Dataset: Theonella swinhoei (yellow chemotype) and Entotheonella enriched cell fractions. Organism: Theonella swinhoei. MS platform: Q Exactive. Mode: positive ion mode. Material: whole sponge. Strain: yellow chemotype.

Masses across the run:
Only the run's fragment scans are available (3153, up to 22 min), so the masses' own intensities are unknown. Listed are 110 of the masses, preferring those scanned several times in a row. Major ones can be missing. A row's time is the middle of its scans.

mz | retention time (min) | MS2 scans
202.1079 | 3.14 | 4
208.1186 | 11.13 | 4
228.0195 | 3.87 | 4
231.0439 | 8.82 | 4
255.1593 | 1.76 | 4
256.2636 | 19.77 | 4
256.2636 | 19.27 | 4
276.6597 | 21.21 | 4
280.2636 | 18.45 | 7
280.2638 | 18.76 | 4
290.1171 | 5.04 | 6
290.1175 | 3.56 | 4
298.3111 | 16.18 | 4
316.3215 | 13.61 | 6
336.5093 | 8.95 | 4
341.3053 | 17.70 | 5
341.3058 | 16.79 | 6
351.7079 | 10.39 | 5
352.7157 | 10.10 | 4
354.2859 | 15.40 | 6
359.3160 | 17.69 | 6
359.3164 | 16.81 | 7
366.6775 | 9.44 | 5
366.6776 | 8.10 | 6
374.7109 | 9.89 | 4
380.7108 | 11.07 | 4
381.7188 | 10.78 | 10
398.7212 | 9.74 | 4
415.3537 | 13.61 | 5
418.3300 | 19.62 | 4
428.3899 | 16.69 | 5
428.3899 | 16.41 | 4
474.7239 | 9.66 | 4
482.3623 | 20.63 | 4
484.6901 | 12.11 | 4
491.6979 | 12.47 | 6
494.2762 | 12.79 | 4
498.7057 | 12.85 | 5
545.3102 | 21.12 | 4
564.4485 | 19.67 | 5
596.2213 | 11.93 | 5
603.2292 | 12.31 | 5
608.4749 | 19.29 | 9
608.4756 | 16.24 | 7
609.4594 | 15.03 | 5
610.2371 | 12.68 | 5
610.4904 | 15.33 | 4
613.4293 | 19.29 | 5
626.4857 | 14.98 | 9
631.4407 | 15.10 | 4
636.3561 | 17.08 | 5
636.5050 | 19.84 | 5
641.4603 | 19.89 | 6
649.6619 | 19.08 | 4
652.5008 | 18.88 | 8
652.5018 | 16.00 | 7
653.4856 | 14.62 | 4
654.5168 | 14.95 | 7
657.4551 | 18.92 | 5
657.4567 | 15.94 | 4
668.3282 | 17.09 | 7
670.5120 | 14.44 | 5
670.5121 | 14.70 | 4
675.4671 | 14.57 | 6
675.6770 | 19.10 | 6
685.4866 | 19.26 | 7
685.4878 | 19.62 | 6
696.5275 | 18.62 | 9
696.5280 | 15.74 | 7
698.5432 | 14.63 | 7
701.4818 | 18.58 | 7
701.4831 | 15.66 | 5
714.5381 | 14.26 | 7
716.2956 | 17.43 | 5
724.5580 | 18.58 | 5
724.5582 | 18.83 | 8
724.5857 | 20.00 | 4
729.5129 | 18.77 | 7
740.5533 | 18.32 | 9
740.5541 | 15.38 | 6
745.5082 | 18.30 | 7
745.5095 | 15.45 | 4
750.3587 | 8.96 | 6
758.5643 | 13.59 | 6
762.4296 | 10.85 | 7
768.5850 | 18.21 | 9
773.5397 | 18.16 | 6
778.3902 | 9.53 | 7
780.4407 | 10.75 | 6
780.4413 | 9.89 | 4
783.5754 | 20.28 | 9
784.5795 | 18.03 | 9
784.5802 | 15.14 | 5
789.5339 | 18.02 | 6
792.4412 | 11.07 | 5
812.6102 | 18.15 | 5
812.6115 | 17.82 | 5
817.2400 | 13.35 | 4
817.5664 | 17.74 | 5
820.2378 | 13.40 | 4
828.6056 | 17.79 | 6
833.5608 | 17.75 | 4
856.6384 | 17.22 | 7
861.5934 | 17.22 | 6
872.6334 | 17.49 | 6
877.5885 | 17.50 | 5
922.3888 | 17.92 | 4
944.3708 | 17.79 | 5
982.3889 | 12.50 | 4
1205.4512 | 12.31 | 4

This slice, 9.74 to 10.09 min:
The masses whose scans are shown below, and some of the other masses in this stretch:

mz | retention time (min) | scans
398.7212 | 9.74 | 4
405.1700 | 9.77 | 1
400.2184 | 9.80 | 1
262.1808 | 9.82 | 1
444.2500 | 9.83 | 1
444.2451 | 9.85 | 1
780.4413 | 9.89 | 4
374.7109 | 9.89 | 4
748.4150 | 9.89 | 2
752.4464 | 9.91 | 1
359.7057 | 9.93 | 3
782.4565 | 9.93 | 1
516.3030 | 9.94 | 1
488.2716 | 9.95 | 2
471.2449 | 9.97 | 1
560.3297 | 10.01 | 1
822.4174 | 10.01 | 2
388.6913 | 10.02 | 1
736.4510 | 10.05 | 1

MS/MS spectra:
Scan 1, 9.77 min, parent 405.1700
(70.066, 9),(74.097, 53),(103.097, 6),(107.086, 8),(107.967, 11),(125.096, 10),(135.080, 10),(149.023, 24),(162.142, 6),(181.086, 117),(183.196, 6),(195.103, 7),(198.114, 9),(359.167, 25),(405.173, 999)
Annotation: Tentative formulas, best first: C17H29N2O7S+, score 0.63. If right, neutral C17H28N2O7S, [M+H]+. Under C17H29N2O7S+: assigned product ions: 198.114 C10H16NO3+, 195.103 C11H15O3+, 181.086 C10H13O3+, 149.023 C8H5O3+, 135.080 C9H11O+, 125.096 C8H13O+, 107.086 C8H11+, 74.097 C4H12N+, 70.066 C4H8N+.

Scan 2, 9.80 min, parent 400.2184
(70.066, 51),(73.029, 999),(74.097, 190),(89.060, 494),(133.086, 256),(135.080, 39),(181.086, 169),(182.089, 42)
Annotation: Best ion formula, uncertain: C16H34NO10+. (p = 0.65).
Candidates for C16H30O10 [M+NH4]+, with the chance of each:
  O=C(O)CCOCCOCCOCCOCCOCCOCCC(=O)O (0.21)
  O=COCCOCCOCCOCCOCCOCCOCCOC=O (in silico) (0.03)
  something else (0.76)
Peaks:
  73.029 C3H5O2+
  89.060 C4H9O2+
  133.086 C6H13O3+
  181.086 C10H13O3+

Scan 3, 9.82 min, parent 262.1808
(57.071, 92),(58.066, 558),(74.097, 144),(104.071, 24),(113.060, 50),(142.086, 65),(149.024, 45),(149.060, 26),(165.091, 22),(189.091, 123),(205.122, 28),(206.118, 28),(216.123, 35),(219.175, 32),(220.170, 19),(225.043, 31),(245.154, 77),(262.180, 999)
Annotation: Composition C16H24NO2+; not identified further. (p = 1.00).
Peaks:
  57.071 C4H9+
  58.066 C3H8N+
  74.097 C4H12N+
  104.071 C4H10NO2+
  113.060 C6H9O2+
  142.086 C7H12NO2+
  149.060 C9H9O2+
  165.091 C10H13O2+ loss of C6H11N
  189.091 C12H13O2+ loss of C4H11N
  205.122 C13H17O2+ loss of C3H7N
  206.118 C12H16NO2+ loss of C4H8
  219.175 C15H23O+ loss of HNCO
  245.154 C16H21O2+ loss of NH3
  262.180 C16H24NO2+ (precursor)

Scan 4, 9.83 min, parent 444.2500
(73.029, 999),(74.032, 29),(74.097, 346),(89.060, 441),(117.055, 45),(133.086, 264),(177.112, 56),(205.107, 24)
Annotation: Tentative formulas, best first: C24H34N3O5+, score 0.73. If right, neutral C24H33N3O5, [M+H]+. Under C24H34N3O5+: peaks explained: 117.055 C5H9O3+, 74.097 C4H12N+, 73.029 C3H5O2+.

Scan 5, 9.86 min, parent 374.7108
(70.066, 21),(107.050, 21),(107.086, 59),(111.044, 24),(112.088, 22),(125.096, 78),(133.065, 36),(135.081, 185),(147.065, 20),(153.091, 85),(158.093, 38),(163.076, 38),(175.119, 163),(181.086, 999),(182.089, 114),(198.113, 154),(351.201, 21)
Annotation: By mass alone: 135.081 C9H11O+, 125.096 C8H13O+, 107.086 C8H11+.

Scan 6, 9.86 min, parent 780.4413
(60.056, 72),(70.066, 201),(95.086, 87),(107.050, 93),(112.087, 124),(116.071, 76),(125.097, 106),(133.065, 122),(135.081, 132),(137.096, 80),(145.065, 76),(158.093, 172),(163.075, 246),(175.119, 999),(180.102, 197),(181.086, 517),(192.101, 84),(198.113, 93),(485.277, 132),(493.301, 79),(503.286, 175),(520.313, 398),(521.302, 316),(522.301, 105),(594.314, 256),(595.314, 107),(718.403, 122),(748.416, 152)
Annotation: [M+H]+ of C38H61N5O12; a weak lead is 13-des-O-methylonnamide A, C=C1CC(OC)(C(O)C(=O)NC2OCOC3C2OC(CC(O)CCCC=CC=CC=CC(=O)NC(CCCNC(=N)N)C(=O)O)C(C)(C)C3O)OC(C)C1C or something close to it. (p = 0.51).
Candidates for C38H61N5O12 [M+H]+, with the chance of each:
  13-des-O-methylonnamide A, C=C1CC(OC)(C(O)C(=O)NC2OCOC3C2OC(CC(O)CCCC=CC=CC=CC(=O)NC(CCCNC(=N)N)C(=O)O)C(C)(C)C3O)OC(C)C1C (0.04)
  icadamide C, C=C1CC(OC)(C(O)C(=O)NC2OCOC3C2OC(CC(C=CCC=CC=CC(=O)NC(CCCNC(=N)N)C(=O)O)OC)C(C)(C)C3OC)OC(C)C1C (0.04)
  pseudoonnamide A, C=C1CC(O)(C(O)C(=O)NC2OCOC3C2OC(CC(O)CCCC=CC=CC=CC(=O)NC(CCCNC(=N)N)C(=O)O)C(C)(C)C3OC)OC(C)C1C (0.03)
  something else (0.89)
Peaks:
  70.066 C4H8N+
  95.086 C7H11+
  107.050 C7H7O+
  112.087 C5H10N3+
  116.071 C5H10NO2+
  125.097 C8H13O+
  133.065 C9H9O+
  135.081 C9H11O+
  137.096 C9H13O+
  145.065 C10H9O+
  158.093 C6H12N3O2+
  163.075 C10H11O2+
  175.119 C6H15N4O2+
  180.102 C10H14NO2+
  181.086 C10H13O3+
  198.113 C10H16NO3+
  493.301 C24H45O10+
  503.286 C25H43O10+
  521.302 C28H43NO8+•
  522.301 C18H44N5O12+
  594.314 C28H44N5O9+
  718.403 C36H56N5O10+ loss of C2H6O2
  748.416 C37H58N5O11+ loss of CH4O

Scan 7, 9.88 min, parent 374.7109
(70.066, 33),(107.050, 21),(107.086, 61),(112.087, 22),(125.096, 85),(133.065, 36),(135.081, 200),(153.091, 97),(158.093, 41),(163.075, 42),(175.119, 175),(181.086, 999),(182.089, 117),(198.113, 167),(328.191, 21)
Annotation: By mass alone: 135.081 C9H11O+, 125.096 C8H13O+, 107.086 C8H11+.

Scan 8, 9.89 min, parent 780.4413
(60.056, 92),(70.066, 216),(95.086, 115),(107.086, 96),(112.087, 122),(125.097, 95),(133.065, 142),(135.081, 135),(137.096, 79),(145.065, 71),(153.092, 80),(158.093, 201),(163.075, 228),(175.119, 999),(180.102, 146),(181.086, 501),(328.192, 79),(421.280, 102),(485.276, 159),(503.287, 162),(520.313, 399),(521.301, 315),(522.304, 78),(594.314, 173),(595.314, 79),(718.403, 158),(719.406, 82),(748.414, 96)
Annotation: [M+H]+ of C38H61N5O12; a weak lead is 13-des-O-methylonnamide A, C=C1CC(OC)(C(O)C(=O)NC2OCOC3C2OC(CC(O)CCCC=CC=CC=CC(=O)NC(CCCNC(=N)N)C(=O)O)C(C)(C)C3O)OC(C)C1C or something close to it. (p = 0.51).
Candidates for C38H61N5O12 [M+H]+, with the chance of each:
  13-des-O-methylonnamide A, C=C1CC(OC)(C(O)C(=O)NC2OCOC3C2OC(CC(O)CCCC=CC=CC=CC(=O)NC(CCCNC(=N)N)C(=O)O)C(C)(C)C3O)OC(C)C1C (0.04)
  icadamide C, C=C1CC(OC)(C(O)C(=O)NC2OCOC3C2OC(CC(C=CCC=CC=CC(=O)NC(CCCNC(=N)N)C(=O)O)OC)C(C)(C)C3OC)OC(C)C1C (0.04)
  pseudoonnamide A, C=C1CC(O)(C(O)C(=O)NC2OCOC3C2OC(CC(O)CCCC=CC=CC=CC(=O)NC(CCCNC(=N)N)C(=O)O)C(C)(C)C3OC)OC(C)C1C (0.03)
  something else (0.89)
Peaks:
  70.066 C4H8N+
  95.086 C7H11+
  107.086 C8H11+
  112.087 C5H10N3+
  125.097 C8H13O+
  133.065 C9H9O+
  135.081 C9H11O+
  137.096 C9H13O+
  145.065 C10H9O+
  153.092 C9H13O2+
  158.093 C6H12N3O2+
  163.075 C10H11O2+
  175.119 C6H15N4O2+
  180.102 C10H14NO2+
  181.086 C10H13O3+
  328.192 C20H26NO3+
  594.314 C28H44N5O9+
  595.314 C31H47O11+
  718.403 C36H56N5O10+ loss of C2H6O2
  748.414 C37H58N5O11+ loss of CH4O

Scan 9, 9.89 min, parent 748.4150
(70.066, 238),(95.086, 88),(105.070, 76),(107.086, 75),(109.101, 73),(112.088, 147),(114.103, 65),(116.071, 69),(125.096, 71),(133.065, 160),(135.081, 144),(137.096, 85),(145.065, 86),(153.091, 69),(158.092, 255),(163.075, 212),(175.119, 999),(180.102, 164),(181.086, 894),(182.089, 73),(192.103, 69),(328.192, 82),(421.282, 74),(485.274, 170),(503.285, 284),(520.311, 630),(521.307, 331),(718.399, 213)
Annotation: By mass alone: 135.081 C9H11O+, 116.071 C5H10NO2+, 114.103 C5H12N3+, 112.088 C5H10N3+, 109.101 C8H13+, 107.086 C8H11+, 105.070 C8H9+, 95.086 C7H11+, 70.066 C4H8N+. Often a marker: 70.066 (proline immonium); isomers are possible.

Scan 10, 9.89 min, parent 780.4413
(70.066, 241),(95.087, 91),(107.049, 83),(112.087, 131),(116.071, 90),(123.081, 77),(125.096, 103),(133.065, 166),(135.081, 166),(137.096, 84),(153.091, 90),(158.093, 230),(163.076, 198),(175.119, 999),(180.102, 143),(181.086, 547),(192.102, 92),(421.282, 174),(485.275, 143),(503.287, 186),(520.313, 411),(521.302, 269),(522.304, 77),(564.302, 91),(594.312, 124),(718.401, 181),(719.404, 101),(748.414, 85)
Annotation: [M+H]+ of C38H61N5O12; a weak lead is 13-des-O-methylonnamide A, C=C1CC(OC)(C(O)C(=O)NC2OCOC3C2OC(CC(O)CCCC=CC=CC=CC(=O)NC(CCCNC(=N)N)C(=O)O)C(C)(C)C3O)OC(C)C1C or something close to it. (p = 0.51).
Candidates for C38H61N5O12 [M+H]+, with the chance of each:
  13-des-O-methylonnamide A, C=C1CC(OC)(C(O)C(=O)NC2OCOC3C2OC(CC(O)CCCC=CC=CC=CC(=O)NC(CCCNC(=N)N)C(=O)O)C(C)(C)C3O)OC(C)C1C (0.04)
  icadamide C, C=C1CC(OC)(C(O)C(=O)NC2OCOC3C2OC(CC(C=CCC=CC=CC(=O)NC(CCCNC(=N)N)C(=O)O)OC)C(C)(C)C3OC)OC(C)C1C (0.04)
  pseudoonnamide A, C=C1CC(O)(C(O)C(=O)NC2OCOC3C2OC(CC(O)CCCC=CC=CC=CC(=O)NC(CCCNC(=N)N)C(=O)O)C(C)(C)C3OC)OC(C)C1C (0.03)
  something else (0.89)
Peaks:
  70.066 C4H8N+
  95.087 C7H11+
  107.049 C7H7O+
  112.087 C5H10N3+
  116.071 C5H10NO2+
  123.081 C8H11O+
  125.096 C8H13O+
  133.065 C9H9O+
  135.081 C9H11O+
  137.096 C9H13O+
  153.091 C9H13O2+
  158.093 C6H12N3O2+
  163.076 C10H11O2+
  175.119 C6H15N4O2+
  180.102 C10H14NO2+
  181.086 C10H13O3+
  521.302 C28H43NO8+•
  564.302 C26H46NO12+
  594.312 C25H46N4O12+•
  719.404 C37H57N3O11+•
  748.414 C37H58N5O11+ loss of CH4O

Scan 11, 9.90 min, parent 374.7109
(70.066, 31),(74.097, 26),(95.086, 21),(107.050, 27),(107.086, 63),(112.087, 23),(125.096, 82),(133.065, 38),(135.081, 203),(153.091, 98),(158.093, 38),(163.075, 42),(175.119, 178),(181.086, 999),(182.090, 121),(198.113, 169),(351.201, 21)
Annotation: By mass alone: 135.081 C9H11O+, 125.096 C8H13O+, 107.086 C8H11+.

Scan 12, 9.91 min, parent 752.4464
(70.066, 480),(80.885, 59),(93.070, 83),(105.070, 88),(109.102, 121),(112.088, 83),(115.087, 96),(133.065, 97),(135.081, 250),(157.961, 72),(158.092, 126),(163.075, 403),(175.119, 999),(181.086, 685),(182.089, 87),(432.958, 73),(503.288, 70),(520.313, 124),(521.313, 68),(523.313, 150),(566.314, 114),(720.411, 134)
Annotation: By mass alone: 135.081 C9H11O+, 115.087 C5H11N2O+, 109.102 C8H13+, 105.070 C8H9+, 93.070 C7H9+, 70.066 C4H8N+. Often a marker: 70.066 (proline immonium); isomers are possible.

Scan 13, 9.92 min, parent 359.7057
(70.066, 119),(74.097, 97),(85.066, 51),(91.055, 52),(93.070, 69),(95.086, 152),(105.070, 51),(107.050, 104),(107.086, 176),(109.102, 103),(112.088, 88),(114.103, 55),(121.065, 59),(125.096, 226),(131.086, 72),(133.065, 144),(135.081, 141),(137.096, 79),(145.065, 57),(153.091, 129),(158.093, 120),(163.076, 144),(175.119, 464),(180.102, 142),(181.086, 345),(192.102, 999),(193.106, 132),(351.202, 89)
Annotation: By mass alone: 158.093 C6H12N3O2+, 137.096 C9H13O+, 135.081 C9H11O+, 131.086 C10H11+, 125.096 C8H13O+, 121.065 C8H9O+, 114.103 C5H12N3+, 112.088 C5H10N3+, 109.102 C8H13+, 107.086 C8H11+, 107.050 C7H7O+, 105.070 C8H9+, 95.086 C7H11+, 93.070 C7H9+, 91.055 C7H7+, 85.066 C5H9O+, 74.097 C4H12N+, 70.066 C4H8N+.

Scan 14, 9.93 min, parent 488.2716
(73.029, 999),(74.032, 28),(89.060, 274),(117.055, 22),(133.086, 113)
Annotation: Best ion formula, uncertain: C20H42NO12+. (p = 0.59).
Candidates for C20H38O12 [M+NH4]+, with the chance of each:
  O=COCCOCCOCCOCCOCCOCCOCCOCCOCCOC=O (in silico) (0.12)
  O=C(O)CCOCCOCCOCCOCCOCCOCCOCCOCCC(=O)O (0.07)
  something else (0.81)
Peaks:
  73.029 C3H5O2+
  89.060 C4H9O2+
  133.086 C6H13O3+

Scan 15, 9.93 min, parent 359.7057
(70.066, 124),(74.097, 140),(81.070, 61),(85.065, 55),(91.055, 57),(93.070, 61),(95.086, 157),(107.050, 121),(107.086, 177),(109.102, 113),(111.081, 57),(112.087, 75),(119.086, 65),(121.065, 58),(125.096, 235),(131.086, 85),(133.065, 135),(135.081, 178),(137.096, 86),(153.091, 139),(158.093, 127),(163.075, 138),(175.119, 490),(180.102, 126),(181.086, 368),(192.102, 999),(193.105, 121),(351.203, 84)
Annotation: By mass alone: 158.093 C6H12N3O2+, 131.086 C10H11+, 125.096 C8H13O+, 121.065 C8H9O+, 119.086 C9H11+, 112.087 C5H10N3+, 111.081 C7H11O+, 109.102 C8H13+, 107.086 C8H11+, 107.050 C7H7O+, 95.086 C7H11+, 93.070 C7H9+, 91.055 C7H7+, 85.065 C5H9O+, 81.070 C6H9+, 74.097 C4H12N+, 70.066 C4H8N+.

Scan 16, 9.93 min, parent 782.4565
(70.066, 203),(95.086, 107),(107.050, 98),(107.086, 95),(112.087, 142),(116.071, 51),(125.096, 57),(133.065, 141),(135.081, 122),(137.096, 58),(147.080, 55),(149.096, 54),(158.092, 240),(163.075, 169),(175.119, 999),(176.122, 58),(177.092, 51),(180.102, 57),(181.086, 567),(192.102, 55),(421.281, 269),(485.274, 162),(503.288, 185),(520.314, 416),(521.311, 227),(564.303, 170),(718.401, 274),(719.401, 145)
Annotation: Ion C38H64N5O12+, likely [M+H]+ of C38H63N5O12; structure open. (p = 0.94). Class: Carboxylic acids and derivatives.
Candidates for C38H63N5O12 [M+H]+, with the chance of each:
  C=C1CC(OC)(C(O)C(=O)NC2OCOC3C2OC(CC(CCCC=CC=CC(=O)NC(CCCNC(=N)N)C(=O)O)OC)C(C)(C)C3OC)OC(C)C1C (in silico) (0.10)
  C=C1CC(OC)(C(O)C(=O)NC2OCOC3C2OC(CC(O)CCCCCC=CC=CC(=O)NC(CCCN=C(N)N)C(=O)O)C(C)(C)C3O)OC(C)C1C (0.05)
  something else (0.85)
Peaks:
  70.066 C4H8N+
  95.086 C7H11+
  107.050 C7H7O+
  107.086 C8H11+
  112.087 C5H10N3+
  116.071 C5H10NO2+
  125.096 C8H13O+
  133.065 C9H9O+
  135.081 C9H11O+
  137.096 C9H13O+
  147.080 C10H11O+
  149.096 C10H13O+
  158.092 C6H12N3O2+
  163.075 C10H11O2+
  175.119 C6H15N4O2+
  177.092 C11H13O2+
  180.102 C10H14NO2+
  181.086 C10H13O3+
  192.102 C11H14NO2+
  719.401 C37H57N3O11+•

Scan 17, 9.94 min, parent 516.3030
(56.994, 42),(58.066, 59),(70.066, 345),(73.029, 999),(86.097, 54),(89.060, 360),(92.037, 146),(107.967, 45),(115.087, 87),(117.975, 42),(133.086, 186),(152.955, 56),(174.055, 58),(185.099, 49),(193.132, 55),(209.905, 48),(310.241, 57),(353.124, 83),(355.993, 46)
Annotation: By mass alone: 115.087 C5H11N2O+, 89.060 C4H9O2+, 86.097 C5H12N+, 73.029 C3H5O2+, 70.066 C4H8N+. Often a marker: 89.060 (polyethylene glycol unit), 70.066 (proline immonium); isomers are possible.

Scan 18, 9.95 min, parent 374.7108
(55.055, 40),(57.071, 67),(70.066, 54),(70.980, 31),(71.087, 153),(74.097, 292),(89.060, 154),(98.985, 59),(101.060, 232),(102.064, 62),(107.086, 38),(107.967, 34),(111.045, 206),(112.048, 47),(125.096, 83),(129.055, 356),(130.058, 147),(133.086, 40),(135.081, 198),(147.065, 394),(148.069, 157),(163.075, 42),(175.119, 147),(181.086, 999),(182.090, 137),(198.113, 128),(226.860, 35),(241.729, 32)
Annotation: By mass alone: 135.081 C9H11O+, 129.055 C6H9O3+, 125.096 C8H13O+, 111.045 C6H7O2+, 101.060 C5H9O2+, 89.060 C4H9O2+, 74.097 C4H12N+, 70.066 C4H8N+, 57.071 C4H9+. Often a marker: 89.060 (polyethylene glycol unit); isomers are possible.

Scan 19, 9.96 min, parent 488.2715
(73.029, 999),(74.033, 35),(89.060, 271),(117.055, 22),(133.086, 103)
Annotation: Best ion formula, uncertain: C20H42NO12+. (p = 0.59).
Candidates for C20H38O12 [M+NH4]+, with the chance of each:
  O=COCCOCCOCCOCCOCCOCCOCCOCCOCCOC=O (in silico) (0.12)
  O=C(O)CCOCCOCCOCCOCCOCCOCCOCCOCCC(=O)O (0.07)
  something else (0.81)
Peaks:
  73.029 C3H5O2+
  89.060 C4H9O2+
  133.086 C6H13O3+

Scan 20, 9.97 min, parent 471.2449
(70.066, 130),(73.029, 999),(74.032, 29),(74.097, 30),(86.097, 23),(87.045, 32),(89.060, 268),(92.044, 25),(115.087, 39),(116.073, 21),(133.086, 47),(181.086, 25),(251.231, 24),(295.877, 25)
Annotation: By mass alone: 89.060 C4H9O2+, 73.029 C3H5O2+, 70.066 C4H8N+. Often a marker: 89.060 (polyethylene glycol unit); isomers are possible.

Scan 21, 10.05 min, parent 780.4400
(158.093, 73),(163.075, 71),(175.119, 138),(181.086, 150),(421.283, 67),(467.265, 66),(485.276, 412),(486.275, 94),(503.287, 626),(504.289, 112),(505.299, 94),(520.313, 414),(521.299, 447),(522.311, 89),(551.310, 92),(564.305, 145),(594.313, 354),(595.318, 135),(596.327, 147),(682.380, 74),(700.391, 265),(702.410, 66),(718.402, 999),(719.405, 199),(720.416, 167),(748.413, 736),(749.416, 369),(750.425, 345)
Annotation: Ion C38H62N5O12+, likely [M+H]+ of C38H61N5O12; structure open. A better scan would help confirm this. (p = 0.73).
Peaks:
  158.093 C6H12N3O2+
  163.075 C10H11O2+
  175.119 C6H15N4O2+
  181.086 C10H13O3+
  467.265 C25H39O8+
  505.299 C20H45N2O12+
  596.327 C25H48N4O12+•
  682.380 C35H56NO12+ loss of C3H6N4
  700.391 C33H56N4O12+•
  702.410 C36H56N5O9+ loss of C2H6O3
  718.402 C36H56N5O10+ loss of C2H6O2
  748.413 C37H58N5O11+ loss of CH4O

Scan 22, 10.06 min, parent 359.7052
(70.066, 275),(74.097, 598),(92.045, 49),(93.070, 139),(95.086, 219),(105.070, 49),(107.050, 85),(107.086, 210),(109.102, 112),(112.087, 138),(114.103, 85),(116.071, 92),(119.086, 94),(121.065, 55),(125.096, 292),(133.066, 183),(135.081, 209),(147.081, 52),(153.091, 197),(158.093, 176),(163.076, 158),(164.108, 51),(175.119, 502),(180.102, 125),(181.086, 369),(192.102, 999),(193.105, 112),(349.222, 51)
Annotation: By mass alone: 158.093 C6H12N3O2+, 125.096 C8H13O+, 121.065 C8H9O+, 119.086 C9H11+, 116.071 C5H10NO2+, 114.103 C5H12N3+, 112.087 C5H10N3+, 109.102 C8H13+, 107.086 C8H11+, 107.050 C7H7O+, 95.086 C7H11+, 93.070 C7H9+, 74.097 C4H12N+, 70.066 C4H8N+. Often a marker: 70.066 (proline immonium); isomers are possible.

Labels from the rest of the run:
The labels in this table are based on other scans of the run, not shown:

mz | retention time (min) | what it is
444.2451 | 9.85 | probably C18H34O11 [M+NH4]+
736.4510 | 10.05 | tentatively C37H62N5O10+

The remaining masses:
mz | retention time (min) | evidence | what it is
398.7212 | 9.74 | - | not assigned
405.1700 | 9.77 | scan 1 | not assigned
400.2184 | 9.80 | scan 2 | tentatively C16H34NO10+
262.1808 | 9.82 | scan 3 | C16H24NO2+
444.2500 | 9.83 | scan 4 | not assigned
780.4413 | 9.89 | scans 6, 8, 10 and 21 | tentatively 13-des-O-methylonnamide A or an isomer, C38H61N5O12 [M+H]+
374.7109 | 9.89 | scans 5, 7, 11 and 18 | not assigned
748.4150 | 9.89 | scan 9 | not assigned
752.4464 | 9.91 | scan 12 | not assigned
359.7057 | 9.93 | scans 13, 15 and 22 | not assigned
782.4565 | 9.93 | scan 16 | probably C38H63N5O12 [M+H]+
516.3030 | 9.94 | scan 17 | not assigned
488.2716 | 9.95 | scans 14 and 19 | tentatively C20H42NO12+
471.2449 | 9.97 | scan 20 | not assigned
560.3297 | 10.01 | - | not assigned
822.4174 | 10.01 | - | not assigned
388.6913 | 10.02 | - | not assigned